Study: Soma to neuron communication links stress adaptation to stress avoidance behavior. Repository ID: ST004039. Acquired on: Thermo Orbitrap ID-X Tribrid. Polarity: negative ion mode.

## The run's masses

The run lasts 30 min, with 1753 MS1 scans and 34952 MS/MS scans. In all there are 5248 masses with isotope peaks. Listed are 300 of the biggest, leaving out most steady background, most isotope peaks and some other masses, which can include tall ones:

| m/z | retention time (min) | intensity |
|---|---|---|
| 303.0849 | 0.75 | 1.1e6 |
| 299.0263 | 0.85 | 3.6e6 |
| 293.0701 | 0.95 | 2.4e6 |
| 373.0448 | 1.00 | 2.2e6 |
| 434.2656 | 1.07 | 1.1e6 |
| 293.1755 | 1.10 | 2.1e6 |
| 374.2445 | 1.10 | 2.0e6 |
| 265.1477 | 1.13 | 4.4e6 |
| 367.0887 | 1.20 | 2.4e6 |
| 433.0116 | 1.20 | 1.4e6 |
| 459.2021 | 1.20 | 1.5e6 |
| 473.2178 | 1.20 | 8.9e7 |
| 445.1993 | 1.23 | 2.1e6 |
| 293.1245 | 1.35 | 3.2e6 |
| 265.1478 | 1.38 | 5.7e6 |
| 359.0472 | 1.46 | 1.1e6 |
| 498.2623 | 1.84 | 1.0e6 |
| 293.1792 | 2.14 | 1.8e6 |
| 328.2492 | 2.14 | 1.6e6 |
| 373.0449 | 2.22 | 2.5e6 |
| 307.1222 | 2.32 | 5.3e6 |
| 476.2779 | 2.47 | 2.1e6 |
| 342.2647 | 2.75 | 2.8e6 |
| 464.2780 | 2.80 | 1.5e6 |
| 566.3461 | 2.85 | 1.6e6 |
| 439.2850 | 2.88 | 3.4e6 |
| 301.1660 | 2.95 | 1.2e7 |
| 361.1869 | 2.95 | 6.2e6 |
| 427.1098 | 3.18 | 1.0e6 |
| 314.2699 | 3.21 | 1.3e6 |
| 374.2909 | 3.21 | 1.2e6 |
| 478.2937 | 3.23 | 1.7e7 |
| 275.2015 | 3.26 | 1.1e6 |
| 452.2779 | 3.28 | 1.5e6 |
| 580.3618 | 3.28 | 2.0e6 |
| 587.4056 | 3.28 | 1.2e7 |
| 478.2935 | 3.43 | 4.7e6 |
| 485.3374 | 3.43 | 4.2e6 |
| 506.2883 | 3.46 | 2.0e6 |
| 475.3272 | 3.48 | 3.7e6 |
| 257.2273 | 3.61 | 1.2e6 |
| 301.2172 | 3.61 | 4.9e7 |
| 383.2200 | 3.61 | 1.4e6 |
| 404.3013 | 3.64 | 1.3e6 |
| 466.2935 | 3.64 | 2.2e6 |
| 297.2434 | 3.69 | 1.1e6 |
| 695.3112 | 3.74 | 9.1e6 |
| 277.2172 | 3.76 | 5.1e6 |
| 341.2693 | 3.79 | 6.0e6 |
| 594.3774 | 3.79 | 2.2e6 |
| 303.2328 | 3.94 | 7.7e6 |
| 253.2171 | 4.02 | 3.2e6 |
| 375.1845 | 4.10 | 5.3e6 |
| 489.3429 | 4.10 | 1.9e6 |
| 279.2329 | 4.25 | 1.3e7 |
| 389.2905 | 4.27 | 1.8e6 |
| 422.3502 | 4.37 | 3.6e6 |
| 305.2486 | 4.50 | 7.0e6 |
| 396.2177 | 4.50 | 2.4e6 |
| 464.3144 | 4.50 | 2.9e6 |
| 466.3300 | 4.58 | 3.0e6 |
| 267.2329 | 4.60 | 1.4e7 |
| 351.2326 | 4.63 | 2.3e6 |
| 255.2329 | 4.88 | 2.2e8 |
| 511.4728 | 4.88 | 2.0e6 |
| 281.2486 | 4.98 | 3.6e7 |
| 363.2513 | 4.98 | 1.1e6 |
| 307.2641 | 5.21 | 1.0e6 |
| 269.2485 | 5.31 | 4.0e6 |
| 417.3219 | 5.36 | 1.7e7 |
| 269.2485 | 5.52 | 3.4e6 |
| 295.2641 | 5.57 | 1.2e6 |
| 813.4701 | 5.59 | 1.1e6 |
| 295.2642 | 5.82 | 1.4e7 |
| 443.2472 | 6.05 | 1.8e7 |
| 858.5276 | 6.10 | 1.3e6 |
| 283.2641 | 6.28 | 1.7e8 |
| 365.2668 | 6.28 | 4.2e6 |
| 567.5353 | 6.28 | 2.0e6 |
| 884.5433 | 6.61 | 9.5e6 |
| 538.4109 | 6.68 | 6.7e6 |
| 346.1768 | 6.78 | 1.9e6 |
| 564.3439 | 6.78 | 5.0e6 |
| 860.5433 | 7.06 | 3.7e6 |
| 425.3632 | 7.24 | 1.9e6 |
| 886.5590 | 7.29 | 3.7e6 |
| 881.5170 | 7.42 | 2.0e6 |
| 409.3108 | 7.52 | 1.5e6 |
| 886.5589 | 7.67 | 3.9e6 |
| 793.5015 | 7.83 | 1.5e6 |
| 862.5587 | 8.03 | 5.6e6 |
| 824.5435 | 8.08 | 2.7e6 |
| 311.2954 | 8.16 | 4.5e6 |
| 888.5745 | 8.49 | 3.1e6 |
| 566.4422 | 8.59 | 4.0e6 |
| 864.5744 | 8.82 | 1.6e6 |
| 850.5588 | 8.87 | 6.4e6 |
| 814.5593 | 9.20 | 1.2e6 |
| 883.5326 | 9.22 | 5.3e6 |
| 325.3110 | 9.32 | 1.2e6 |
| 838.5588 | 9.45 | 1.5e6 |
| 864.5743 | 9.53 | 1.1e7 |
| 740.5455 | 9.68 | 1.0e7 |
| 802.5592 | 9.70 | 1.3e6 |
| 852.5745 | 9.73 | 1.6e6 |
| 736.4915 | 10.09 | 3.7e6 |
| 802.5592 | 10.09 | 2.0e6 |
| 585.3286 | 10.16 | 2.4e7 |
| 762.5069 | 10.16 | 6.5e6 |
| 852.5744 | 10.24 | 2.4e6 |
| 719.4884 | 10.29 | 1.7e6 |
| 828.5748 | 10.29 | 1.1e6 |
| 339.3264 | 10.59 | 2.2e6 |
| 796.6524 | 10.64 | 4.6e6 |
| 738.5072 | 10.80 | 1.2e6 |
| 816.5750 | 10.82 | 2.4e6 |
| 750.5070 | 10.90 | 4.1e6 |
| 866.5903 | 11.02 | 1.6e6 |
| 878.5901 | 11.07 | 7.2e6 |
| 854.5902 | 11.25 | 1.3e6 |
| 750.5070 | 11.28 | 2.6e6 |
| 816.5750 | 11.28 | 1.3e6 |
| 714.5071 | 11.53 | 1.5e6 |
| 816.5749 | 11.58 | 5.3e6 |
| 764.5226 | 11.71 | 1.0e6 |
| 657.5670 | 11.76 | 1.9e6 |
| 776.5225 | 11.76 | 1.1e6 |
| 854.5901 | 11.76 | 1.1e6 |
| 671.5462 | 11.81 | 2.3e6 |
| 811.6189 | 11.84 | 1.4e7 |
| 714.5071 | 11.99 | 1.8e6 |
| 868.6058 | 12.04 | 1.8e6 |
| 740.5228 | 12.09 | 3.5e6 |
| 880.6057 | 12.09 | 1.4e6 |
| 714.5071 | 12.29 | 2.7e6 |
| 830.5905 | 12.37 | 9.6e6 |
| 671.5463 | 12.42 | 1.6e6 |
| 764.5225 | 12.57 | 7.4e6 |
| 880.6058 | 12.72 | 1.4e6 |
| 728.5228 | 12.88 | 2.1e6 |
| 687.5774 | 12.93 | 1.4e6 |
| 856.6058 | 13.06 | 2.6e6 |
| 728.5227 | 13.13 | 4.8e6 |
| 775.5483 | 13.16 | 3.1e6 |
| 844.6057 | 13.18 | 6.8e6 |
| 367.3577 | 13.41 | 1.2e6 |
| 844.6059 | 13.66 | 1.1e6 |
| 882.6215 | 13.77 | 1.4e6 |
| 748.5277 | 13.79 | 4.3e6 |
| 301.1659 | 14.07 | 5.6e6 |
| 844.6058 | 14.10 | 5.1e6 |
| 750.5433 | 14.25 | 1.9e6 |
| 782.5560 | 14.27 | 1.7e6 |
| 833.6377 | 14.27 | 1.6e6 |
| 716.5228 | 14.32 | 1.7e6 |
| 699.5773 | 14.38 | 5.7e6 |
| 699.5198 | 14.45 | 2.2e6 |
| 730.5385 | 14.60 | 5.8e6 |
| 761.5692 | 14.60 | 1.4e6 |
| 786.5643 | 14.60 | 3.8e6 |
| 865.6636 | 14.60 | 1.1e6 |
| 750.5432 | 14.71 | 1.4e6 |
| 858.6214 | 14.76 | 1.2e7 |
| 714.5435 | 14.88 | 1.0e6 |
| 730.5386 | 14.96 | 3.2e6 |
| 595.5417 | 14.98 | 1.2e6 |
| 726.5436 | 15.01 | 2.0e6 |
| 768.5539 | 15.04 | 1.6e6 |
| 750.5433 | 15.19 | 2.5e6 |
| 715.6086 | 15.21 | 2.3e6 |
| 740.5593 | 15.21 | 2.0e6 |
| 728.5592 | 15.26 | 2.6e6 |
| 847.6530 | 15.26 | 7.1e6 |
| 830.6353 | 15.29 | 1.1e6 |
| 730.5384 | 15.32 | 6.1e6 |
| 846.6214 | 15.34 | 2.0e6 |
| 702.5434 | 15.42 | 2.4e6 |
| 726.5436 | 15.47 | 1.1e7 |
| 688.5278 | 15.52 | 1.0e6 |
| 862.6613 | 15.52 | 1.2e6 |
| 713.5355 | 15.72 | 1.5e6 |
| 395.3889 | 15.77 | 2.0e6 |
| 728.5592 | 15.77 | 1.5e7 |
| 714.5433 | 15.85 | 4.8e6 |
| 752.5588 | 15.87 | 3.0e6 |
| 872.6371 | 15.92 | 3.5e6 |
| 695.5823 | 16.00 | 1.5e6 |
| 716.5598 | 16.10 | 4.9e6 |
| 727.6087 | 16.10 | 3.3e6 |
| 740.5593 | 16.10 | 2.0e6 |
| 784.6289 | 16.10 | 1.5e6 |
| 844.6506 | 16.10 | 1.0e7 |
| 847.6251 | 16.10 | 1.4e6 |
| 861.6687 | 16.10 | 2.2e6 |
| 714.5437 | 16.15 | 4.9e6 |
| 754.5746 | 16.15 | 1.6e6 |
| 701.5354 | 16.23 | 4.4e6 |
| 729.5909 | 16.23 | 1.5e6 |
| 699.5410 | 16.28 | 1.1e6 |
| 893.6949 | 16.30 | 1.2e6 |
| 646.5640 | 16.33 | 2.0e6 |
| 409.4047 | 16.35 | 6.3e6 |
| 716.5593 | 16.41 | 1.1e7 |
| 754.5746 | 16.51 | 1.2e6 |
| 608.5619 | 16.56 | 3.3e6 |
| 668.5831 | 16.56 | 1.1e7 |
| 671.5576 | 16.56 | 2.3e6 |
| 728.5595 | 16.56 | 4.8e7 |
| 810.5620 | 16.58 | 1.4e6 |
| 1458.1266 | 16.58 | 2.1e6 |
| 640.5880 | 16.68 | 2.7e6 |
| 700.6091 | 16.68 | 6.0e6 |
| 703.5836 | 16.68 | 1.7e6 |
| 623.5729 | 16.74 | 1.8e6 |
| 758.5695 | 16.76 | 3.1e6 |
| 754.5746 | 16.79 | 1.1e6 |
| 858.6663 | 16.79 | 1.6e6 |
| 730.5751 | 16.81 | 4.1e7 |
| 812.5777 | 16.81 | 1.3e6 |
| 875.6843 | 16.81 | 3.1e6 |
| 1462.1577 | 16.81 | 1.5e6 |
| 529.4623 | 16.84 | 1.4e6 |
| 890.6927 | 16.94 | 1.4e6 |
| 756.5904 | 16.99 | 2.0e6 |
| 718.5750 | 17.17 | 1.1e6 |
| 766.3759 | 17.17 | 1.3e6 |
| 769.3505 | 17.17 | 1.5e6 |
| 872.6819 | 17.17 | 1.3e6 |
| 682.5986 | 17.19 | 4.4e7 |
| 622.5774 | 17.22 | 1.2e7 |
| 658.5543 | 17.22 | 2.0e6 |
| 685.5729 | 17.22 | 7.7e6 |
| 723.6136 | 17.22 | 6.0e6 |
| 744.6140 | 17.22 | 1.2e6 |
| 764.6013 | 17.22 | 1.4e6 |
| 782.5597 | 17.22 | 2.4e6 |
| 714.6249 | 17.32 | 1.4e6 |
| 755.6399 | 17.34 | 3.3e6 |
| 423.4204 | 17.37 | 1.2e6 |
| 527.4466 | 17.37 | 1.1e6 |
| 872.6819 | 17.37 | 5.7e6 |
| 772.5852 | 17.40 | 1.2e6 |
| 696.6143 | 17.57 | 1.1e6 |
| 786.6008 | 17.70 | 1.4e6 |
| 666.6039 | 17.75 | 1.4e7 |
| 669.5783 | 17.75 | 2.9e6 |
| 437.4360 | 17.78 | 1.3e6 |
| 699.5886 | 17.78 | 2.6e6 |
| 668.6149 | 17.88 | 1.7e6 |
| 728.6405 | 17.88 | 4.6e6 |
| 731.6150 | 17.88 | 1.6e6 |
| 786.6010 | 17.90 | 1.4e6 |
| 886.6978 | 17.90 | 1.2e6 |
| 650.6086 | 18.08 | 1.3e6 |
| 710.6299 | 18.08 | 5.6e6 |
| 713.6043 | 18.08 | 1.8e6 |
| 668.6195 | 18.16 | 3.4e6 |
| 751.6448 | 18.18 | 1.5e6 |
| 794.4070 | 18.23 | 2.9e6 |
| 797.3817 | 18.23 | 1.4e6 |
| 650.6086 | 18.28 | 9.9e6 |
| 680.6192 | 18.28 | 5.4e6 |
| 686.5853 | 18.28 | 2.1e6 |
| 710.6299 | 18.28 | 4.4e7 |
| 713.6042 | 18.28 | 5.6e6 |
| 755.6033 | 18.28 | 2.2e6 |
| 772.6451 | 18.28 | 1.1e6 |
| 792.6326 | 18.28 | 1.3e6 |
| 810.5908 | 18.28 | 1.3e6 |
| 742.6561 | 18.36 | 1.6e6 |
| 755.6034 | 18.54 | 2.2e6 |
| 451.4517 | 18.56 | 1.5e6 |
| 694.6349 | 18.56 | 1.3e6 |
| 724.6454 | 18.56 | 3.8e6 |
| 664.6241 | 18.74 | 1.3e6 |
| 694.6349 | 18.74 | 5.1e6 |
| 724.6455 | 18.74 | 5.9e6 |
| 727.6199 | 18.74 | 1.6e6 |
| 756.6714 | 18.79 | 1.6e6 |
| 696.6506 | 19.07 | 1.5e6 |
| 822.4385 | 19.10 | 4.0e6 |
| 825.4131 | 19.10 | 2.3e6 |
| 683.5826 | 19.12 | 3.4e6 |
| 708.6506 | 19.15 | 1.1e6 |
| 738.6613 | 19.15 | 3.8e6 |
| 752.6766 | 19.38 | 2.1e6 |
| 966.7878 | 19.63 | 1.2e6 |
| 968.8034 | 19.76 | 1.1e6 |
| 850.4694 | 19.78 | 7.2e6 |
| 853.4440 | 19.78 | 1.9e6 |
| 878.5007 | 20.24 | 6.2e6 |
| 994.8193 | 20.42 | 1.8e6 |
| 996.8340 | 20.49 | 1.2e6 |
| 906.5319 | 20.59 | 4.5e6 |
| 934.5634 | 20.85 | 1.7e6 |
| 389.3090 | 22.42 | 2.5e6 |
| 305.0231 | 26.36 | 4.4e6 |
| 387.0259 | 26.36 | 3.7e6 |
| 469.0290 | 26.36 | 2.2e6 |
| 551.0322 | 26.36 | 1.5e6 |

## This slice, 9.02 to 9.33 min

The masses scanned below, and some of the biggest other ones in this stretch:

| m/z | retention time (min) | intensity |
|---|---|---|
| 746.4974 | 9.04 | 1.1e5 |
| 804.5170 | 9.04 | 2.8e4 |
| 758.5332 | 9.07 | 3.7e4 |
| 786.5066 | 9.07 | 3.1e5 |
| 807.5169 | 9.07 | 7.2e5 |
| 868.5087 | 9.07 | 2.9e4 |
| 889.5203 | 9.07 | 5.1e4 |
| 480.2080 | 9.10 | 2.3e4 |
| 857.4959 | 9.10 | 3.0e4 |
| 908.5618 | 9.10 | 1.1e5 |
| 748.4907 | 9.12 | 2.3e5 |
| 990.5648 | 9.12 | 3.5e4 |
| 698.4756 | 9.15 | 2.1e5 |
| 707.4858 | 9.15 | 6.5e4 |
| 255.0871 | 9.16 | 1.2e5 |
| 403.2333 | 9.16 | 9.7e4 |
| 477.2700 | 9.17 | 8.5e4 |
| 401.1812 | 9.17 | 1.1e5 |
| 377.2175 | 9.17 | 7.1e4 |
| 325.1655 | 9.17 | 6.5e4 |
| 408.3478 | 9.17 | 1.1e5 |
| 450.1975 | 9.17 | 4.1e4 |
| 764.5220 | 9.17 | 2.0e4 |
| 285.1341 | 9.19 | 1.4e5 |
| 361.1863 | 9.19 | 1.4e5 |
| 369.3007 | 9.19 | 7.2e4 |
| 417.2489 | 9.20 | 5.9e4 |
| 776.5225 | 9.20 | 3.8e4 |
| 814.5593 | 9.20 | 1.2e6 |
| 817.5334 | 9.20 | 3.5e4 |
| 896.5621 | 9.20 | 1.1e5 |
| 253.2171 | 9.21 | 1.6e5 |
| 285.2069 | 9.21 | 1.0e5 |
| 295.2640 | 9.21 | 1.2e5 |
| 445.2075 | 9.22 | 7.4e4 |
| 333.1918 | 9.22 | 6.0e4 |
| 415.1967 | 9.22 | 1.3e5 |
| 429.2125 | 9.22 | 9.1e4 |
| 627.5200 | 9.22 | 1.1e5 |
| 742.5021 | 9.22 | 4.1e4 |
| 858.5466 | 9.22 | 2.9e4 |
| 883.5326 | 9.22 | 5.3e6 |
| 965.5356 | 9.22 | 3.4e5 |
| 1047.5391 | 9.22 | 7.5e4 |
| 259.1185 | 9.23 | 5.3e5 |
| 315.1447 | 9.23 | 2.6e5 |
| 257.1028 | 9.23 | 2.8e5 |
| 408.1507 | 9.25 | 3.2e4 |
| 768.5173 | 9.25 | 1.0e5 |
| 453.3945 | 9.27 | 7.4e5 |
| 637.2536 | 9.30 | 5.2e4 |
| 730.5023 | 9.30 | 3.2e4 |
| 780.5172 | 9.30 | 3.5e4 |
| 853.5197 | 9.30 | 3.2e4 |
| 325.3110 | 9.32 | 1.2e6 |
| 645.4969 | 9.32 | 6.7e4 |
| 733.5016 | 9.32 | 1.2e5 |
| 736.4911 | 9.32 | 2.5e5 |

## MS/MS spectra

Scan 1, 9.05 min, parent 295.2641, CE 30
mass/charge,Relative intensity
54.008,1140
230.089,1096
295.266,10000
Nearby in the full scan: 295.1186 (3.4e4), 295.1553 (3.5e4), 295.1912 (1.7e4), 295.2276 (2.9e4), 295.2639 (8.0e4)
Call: Best ion formula, uncertain: C19H35O2-. May be an in-source fragment. The spectrum may be mixed.

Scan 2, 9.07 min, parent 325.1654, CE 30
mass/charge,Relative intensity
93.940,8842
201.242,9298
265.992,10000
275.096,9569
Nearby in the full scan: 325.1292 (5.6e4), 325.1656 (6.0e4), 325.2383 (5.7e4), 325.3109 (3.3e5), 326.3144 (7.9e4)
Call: Best ion formula, uncertain: C17H25O6-. This ion alone may not settle the call. The spectrum may be mixed.

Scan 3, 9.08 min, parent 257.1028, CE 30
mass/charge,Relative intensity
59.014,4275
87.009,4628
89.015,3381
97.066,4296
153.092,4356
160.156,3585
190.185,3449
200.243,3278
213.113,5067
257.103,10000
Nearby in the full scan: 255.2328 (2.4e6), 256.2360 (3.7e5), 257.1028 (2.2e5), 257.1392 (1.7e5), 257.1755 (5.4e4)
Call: Best ion formula, uncertain: C12H17O6-. The spectrum may be mixed.
Annotated peaks: 257.103 C12H17O6- (precursor) | 213.113 C11H17O4- (loss of CO2) | 153.092 C9H13O2- (loss of C3H4O4) | 97.066 C6H9O- (loss of C6H8O5) | 87.009 C3H3O3- (loss of C9H14O3) | 59.014 C2H3O2- (loss of C10H14O4)

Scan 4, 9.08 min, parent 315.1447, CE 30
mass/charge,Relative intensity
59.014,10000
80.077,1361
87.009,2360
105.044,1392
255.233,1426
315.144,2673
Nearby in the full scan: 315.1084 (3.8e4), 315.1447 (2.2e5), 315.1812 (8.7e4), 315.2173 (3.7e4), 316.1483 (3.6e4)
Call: The ion is C15H23O7-. A better scan would help confirm this.
Annotated peaks: 315.144 C15H23O7- (precursor) | 87.009 C3H3O3- | 59.014 C2H3O2-

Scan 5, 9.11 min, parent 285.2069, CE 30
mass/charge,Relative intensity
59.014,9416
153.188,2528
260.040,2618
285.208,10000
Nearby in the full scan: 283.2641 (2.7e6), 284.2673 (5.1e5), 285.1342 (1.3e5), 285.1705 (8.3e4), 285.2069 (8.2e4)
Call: The ion is C16H29O4-.
Annotated peaks: 285.208 C16H29O4- (precursor) | 59.014 C2H3O2-

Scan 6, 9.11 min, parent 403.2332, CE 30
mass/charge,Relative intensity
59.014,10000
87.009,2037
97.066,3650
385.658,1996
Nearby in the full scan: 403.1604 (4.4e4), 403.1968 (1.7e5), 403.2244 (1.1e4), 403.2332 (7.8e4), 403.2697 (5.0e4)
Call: The ion is C20H35O8-.
Annotated peaks: 97.066 C6H9O- | 87.009 C3H3O3- | 59.014 C2H3O2-

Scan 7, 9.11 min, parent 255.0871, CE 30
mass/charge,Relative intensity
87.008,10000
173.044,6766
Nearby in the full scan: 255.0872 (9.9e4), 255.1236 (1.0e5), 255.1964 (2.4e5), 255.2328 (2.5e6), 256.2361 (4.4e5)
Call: The ion is C12H15O6-.
Annotated peaks: 87.008 C3H3O3- (loss of C9H12O3)

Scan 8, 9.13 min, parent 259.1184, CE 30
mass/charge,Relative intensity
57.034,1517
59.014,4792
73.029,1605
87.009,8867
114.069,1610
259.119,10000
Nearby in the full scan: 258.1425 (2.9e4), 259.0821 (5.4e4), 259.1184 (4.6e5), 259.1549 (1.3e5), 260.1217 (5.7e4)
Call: The ion is C12H19O6-.
Annotated peaks: 259.119 C12H19O6- (precursor) | 87.009 C3H3O3- (loss of C9H16O3) | 73.029 C3H5O2- (loss of C9H14O4) | 59.014 C2H3O2- | 57.034 C3H5O-

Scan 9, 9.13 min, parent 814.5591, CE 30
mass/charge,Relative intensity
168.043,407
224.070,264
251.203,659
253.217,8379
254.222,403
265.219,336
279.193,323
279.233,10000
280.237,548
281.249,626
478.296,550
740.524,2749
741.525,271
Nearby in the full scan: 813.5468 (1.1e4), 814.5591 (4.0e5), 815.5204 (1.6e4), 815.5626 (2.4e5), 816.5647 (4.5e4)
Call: Lipid: PC 16:1_18:2 (C42H78NO8P, [M+CH3COO]-). Chain lengths come from the fragments; sn-positions and double-bond positions are open.
Annotated peaks: 740.524 C41H75NO8P- (loss of C3H6O2) | 281.249 C18H33O2- | 279.233 C18H31O2- | 253.217 C16H29O2- | 168.043 C4H11NO4P-

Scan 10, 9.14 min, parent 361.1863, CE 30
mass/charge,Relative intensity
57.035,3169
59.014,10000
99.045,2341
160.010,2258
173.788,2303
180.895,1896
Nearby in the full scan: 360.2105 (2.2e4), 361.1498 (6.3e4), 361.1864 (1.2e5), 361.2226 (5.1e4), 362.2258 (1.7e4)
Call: The ion is C17H29O8-.
Annotated peaks: 99.045 C5H7O2- | 59.014 C2H3O2- | 57.035 C3H5O-

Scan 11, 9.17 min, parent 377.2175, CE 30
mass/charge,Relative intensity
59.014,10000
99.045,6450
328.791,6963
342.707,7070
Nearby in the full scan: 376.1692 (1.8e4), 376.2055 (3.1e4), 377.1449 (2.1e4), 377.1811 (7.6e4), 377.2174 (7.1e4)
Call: The ion is C18H33O8-.
Annotated peaks: 99.045 C5H7O2- | 59.014 C2H3O2-

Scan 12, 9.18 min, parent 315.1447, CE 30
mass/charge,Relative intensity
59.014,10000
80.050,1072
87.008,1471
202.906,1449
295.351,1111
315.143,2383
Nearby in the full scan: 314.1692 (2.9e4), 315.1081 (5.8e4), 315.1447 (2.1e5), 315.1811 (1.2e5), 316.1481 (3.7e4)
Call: Best ion formula, uncertain: C15H23O7-. A better scan would help confirm this. The spectrum may be mixed.
Annotated peaks: 315.143 C15H23O7- (precursor) | 87.008 C3H3O3- | 59.014 C2H3O2-

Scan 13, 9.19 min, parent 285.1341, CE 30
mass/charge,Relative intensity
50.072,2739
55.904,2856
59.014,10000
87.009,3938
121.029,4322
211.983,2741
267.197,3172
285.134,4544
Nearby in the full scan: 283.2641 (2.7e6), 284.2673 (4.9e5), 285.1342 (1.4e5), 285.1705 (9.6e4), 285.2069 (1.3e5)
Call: Best ion formula, uncertain: C14H21O6-. The spectrum may be mixed.
Annotated peaks: 285.134 C14H21O6- (precursor) | 121.029 C7H5O2- (loss of C7H16O4) | 87.009 C3H3O3- (loss of C11H18O3) | 59.014 C2H3O2-

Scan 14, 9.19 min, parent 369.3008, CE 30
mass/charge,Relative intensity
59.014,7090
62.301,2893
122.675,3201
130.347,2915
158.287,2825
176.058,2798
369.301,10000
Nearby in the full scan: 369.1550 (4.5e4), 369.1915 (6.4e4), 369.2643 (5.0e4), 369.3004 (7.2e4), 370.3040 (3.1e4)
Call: The ion is C22H41O4-. A better scan would help confirm this. The spectrum may be mixed.

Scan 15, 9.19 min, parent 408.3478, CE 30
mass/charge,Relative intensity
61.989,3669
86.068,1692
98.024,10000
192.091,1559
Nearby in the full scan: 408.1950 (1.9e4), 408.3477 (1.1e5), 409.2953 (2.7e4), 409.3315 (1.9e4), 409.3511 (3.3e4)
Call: Best ion formula, uncertain: C25H46NO3-.
Annotated peaks: 98.024 C4H4NO2-

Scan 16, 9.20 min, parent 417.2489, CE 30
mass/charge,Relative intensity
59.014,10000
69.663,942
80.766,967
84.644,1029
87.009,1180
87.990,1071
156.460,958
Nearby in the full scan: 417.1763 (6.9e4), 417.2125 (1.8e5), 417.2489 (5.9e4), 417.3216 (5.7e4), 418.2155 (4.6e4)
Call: Best ion formula, uncertain: C21H37O8-. The spectrum may be mixed.
Annotated peaks: 87.009 C3H3O3- | 59.014 C2H3O2-

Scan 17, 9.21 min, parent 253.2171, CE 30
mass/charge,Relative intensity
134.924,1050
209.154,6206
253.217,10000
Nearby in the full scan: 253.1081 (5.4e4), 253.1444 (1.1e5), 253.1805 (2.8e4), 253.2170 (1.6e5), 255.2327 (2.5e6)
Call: Likely formula C16H30O2 ([M-H]-, ion C16H29O2-). A better scan would help confirm this. The spectrum may be mixed.
Annotated peaks: 253.217 C16H29O2- (precursor) | 209.154 C13H21O2- (loss of C3H8)

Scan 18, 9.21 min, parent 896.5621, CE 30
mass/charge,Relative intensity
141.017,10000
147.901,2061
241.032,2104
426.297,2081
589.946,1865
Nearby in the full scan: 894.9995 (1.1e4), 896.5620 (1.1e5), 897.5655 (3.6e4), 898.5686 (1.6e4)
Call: Best ion formula, uncertain: C48H83NO12P-. This ion alone may not settle the call. Much of the strong signal is not assigned to this ion.

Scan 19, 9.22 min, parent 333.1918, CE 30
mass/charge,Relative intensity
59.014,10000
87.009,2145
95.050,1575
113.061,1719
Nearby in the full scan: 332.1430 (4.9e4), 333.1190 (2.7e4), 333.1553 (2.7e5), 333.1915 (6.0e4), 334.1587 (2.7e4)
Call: Best ion formula, uncertain: C16H29O7-. The spectrum may be mixed.
Annotated peaks: 113.061 C6H9O2- | 95.050 C6H7O- | 87.009 C3H3O3- | 59.014 C2H3O2-

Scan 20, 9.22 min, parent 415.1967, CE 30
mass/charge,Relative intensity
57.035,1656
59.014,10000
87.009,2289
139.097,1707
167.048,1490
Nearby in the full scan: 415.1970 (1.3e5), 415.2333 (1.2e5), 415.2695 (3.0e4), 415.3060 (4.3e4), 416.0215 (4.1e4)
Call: The ion is C20H31O9-. A better scan would help confirm this. The spectrum may be mixed.
Annotated peaks: 87.009 C3H3O3- | 59.014 C2H3O2- | 57.035 C3H5O-

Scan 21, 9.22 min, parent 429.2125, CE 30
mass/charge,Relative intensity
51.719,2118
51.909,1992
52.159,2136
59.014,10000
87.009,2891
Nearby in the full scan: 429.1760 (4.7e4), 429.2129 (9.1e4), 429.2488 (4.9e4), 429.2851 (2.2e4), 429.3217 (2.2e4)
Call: Best ion formula, uncertain: C21H33O9-. The spectrum may be mixed.
Annotated peaks: 87.009 C3H3O3- | 59.014 C2H3O2-

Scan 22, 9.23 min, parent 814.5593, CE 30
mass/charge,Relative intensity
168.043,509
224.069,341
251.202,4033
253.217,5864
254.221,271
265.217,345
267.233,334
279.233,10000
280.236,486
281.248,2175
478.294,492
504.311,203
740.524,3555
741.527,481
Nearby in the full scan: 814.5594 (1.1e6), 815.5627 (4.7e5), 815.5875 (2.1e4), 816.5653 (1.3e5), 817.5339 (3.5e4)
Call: PC 34:3, C42H78NO8P, [M+CH3COO]-; phosphatidylcholine by its class-specific fragments.
Annotated peaks: 740.524 C41H75NO8P- (loss of C3H6O2) | 478.294 C23H45NO7P- | 281.248 C18H33O2- | 279.233 C18H31O2- | 253.217 C16H29O2- | 251.202 C16H27O2- | 168.043 C4H11NO4P-

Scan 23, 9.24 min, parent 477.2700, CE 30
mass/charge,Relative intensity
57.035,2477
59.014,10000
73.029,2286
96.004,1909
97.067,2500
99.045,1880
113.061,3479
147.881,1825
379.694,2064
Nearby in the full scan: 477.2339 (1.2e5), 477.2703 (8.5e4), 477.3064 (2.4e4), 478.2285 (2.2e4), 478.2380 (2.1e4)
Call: Best ion formula, uncertain: C23H41O10-. This ion alone may not settle the call. The spectrum may be mixed.
Annotated peaks: 113.061 C6H9O2- | 99.045 C5H7O2- | 73.029 C3H5O2- | 59.014 C2H3O2- | 57.035 C3H5O-

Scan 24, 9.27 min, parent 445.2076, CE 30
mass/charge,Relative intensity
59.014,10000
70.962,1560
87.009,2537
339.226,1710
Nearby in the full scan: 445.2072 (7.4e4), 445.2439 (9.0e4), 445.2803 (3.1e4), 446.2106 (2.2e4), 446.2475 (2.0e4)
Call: The ion is C21H33O10-. A better scan would help confirm this. The spectrum may be mixed.
Annotated peaks: 87.009 C3H3O3- | 59.014 C2H3O2-

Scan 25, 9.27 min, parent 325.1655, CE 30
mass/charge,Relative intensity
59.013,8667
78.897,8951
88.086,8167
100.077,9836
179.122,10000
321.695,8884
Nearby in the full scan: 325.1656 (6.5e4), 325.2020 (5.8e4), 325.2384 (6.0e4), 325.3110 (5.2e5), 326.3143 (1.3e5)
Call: Best ion formula, uncertain: C17H25O6-. This ion alone may not settle the call. The spectrum may be mixed.

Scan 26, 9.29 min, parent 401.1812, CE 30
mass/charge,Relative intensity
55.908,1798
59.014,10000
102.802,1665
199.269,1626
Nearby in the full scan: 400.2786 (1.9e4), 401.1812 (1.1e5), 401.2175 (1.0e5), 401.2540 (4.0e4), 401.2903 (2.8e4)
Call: The ion is C19H29O9-. A better scan would help confirm this. The spectrum may be mixed.
Annotated peaks: 59.014 C2H3O2-

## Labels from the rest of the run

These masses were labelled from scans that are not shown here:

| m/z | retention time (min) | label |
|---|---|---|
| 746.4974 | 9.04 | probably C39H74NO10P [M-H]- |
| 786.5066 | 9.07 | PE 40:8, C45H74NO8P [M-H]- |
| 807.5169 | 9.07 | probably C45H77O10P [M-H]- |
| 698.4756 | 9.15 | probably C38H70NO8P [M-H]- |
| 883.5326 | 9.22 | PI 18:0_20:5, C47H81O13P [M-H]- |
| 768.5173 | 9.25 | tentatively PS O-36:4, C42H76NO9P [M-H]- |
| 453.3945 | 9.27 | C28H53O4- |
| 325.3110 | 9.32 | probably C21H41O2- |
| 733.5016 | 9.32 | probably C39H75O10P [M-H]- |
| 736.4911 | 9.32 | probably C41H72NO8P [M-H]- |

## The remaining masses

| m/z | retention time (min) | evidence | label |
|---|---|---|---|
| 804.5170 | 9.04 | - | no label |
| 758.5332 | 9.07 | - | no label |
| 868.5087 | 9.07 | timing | probably [M-H+CH3COONa]- of the molecule that gives 786.5066 (PE 40:8) |
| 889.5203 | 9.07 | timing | probably [M-H+CH3COONa]- of the molecule that gives 807.5169 (C45H77O10P) |
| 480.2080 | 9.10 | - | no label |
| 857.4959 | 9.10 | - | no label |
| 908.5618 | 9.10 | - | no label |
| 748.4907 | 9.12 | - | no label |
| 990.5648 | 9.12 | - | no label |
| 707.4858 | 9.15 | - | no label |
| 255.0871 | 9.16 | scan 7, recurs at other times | C12H15O6- (perhaps background, or a peak's tail) |
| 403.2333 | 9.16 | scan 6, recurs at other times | C20H35O8- (perhaps background, or a peak's tail) |
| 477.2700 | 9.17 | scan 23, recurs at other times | tentatively C23H41O10- (the spectrum may be mixed) (perhaps background, or a peak's tail) |
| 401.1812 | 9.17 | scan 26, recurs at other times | probably C19H29O9- (the spectrum may be mixed) (perhaps background, or a peak's tail) |
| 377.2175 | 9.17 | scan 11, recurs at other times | C18H33O8- (perhaps background, or a peak's tail) |
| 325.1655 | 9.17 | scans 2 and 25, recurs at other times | tentatively C17H25O6- (the spectrum may be mixed) (perhaps background, or a peak's tail) |
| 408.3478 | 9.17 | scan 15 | tentatively C25H46NO3- |
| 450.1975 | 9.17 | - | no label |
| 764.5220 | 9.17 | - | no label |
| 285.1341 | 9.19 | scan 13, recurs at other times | tentatively C14H21O6- (the spectrum may be mixed) (perhaps background, or a peak's tail) |
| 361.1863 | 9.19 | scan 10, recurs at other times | C17H29O8- (perhaps background, or a peak's tail) |
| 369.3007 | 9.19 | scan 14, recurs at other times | probably C22H41O4- (the spectrum may be mixed) (perhaps background, or a peak's tail) |
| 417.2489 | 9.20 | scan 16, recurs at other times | tentatively C21H37O8- (the spectrum may be mixed) (perhaps background, or a peak's tail) |
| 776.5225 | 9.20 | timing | probably [M+Na-2H]- of the molecule that gives 814.5593 (PC 16:1_18:2) |
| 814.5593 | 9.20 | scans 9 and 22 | PC 16:1_18:2, C42H78NO8P [M+CH3COO]- |
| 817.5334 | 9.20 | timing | probably [M+NO3]- of the molecule that gives 814.5593 (PC 16:1_18:2) |
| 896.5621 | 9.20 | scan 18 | tentatively C48H83NO12P- (the spectrum may be mixed) |
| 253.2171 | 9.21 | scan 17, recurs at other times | probably C16H30O2 [M-H]- (the spectrum may be mixed) (perhaps background, or a peak's tail) |
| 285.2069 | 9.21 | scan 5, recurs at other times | C16H29O4- (perhaps background, or a peak's tail) |
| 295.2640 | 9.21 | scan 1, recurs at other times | tentatively C19H35O2- (the spectrum may be mixed) (perhaps background, or a peak's tail) |
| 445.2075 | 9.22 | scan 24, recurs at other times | probably C21H33O10- (the spectrum may be mixed) (perhaps background, or a peak's tail) |
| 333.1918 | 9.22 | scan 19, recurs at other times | tentatively C16H29O7- (the spectrum may be mixed) (perhaps background, or a peak's tail) |
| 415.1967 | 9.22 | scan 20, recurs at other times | probably C20H31O9- (the spectrum may be mixed) (perhaps background, or a peak's tail) |
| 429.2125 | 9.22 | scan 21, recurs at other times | tentatively C21H33O9- (the spectrum may be mixed) (perhaps background, or a peak's tail) |
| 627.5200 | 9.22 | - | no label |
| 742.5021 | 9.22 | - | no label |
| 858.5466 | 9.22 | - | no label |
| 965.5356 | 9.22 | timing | probably [M-H+CH3COONa]- of the molecule that gives 883.5326 (PI 18:0_20:5) |
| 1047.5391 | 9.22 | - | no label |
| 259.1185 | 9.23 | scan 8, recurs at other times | C12H19O6- (perhaps background, or a peak's tail) |
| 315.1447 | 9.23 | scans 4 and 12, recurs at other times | probably C15H23O7- (perhaps background, or a peak's tail) |
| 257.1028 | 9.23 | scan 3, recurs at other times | tentatively C12H17O6- (the spectrum may be mixed) (perhaps background, or a peak's tail) |
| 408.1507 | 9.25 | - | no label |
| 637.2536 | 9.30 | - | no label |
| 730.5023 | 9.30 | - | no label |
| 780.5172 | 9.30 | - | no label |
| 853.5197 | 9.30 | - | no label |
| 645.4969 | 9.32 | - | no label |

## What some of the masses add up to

- At 9.07 min, 2 masses probably come from one molecule, PE 40:8 (C45H74NO8P): 786.5066 [M-H]- and 868.5087 [M-H+CH3COONa]-.
- At 9.07 min, 2 masses probably come from one molecule, C45H77O10P: 807.5169 [M-H]- and 889.5203 [M-H+CH3COONa]-.
- At 9.20 min, 3 masses probably come from one molecule, PC 16:1_18:2 (C42H78NO8P): 814.5593 [M+CH3COO]-, 817.5334 [M+NO3]- and 776.5225 [M+Na-2H]-.
- At 9.22 min, 2 masses probably come from one molecule, PI 18:0_20:5 (C47H81O13P): 883.5326 [M-H]- and 965.5356 [M-H+CH3COONa]-.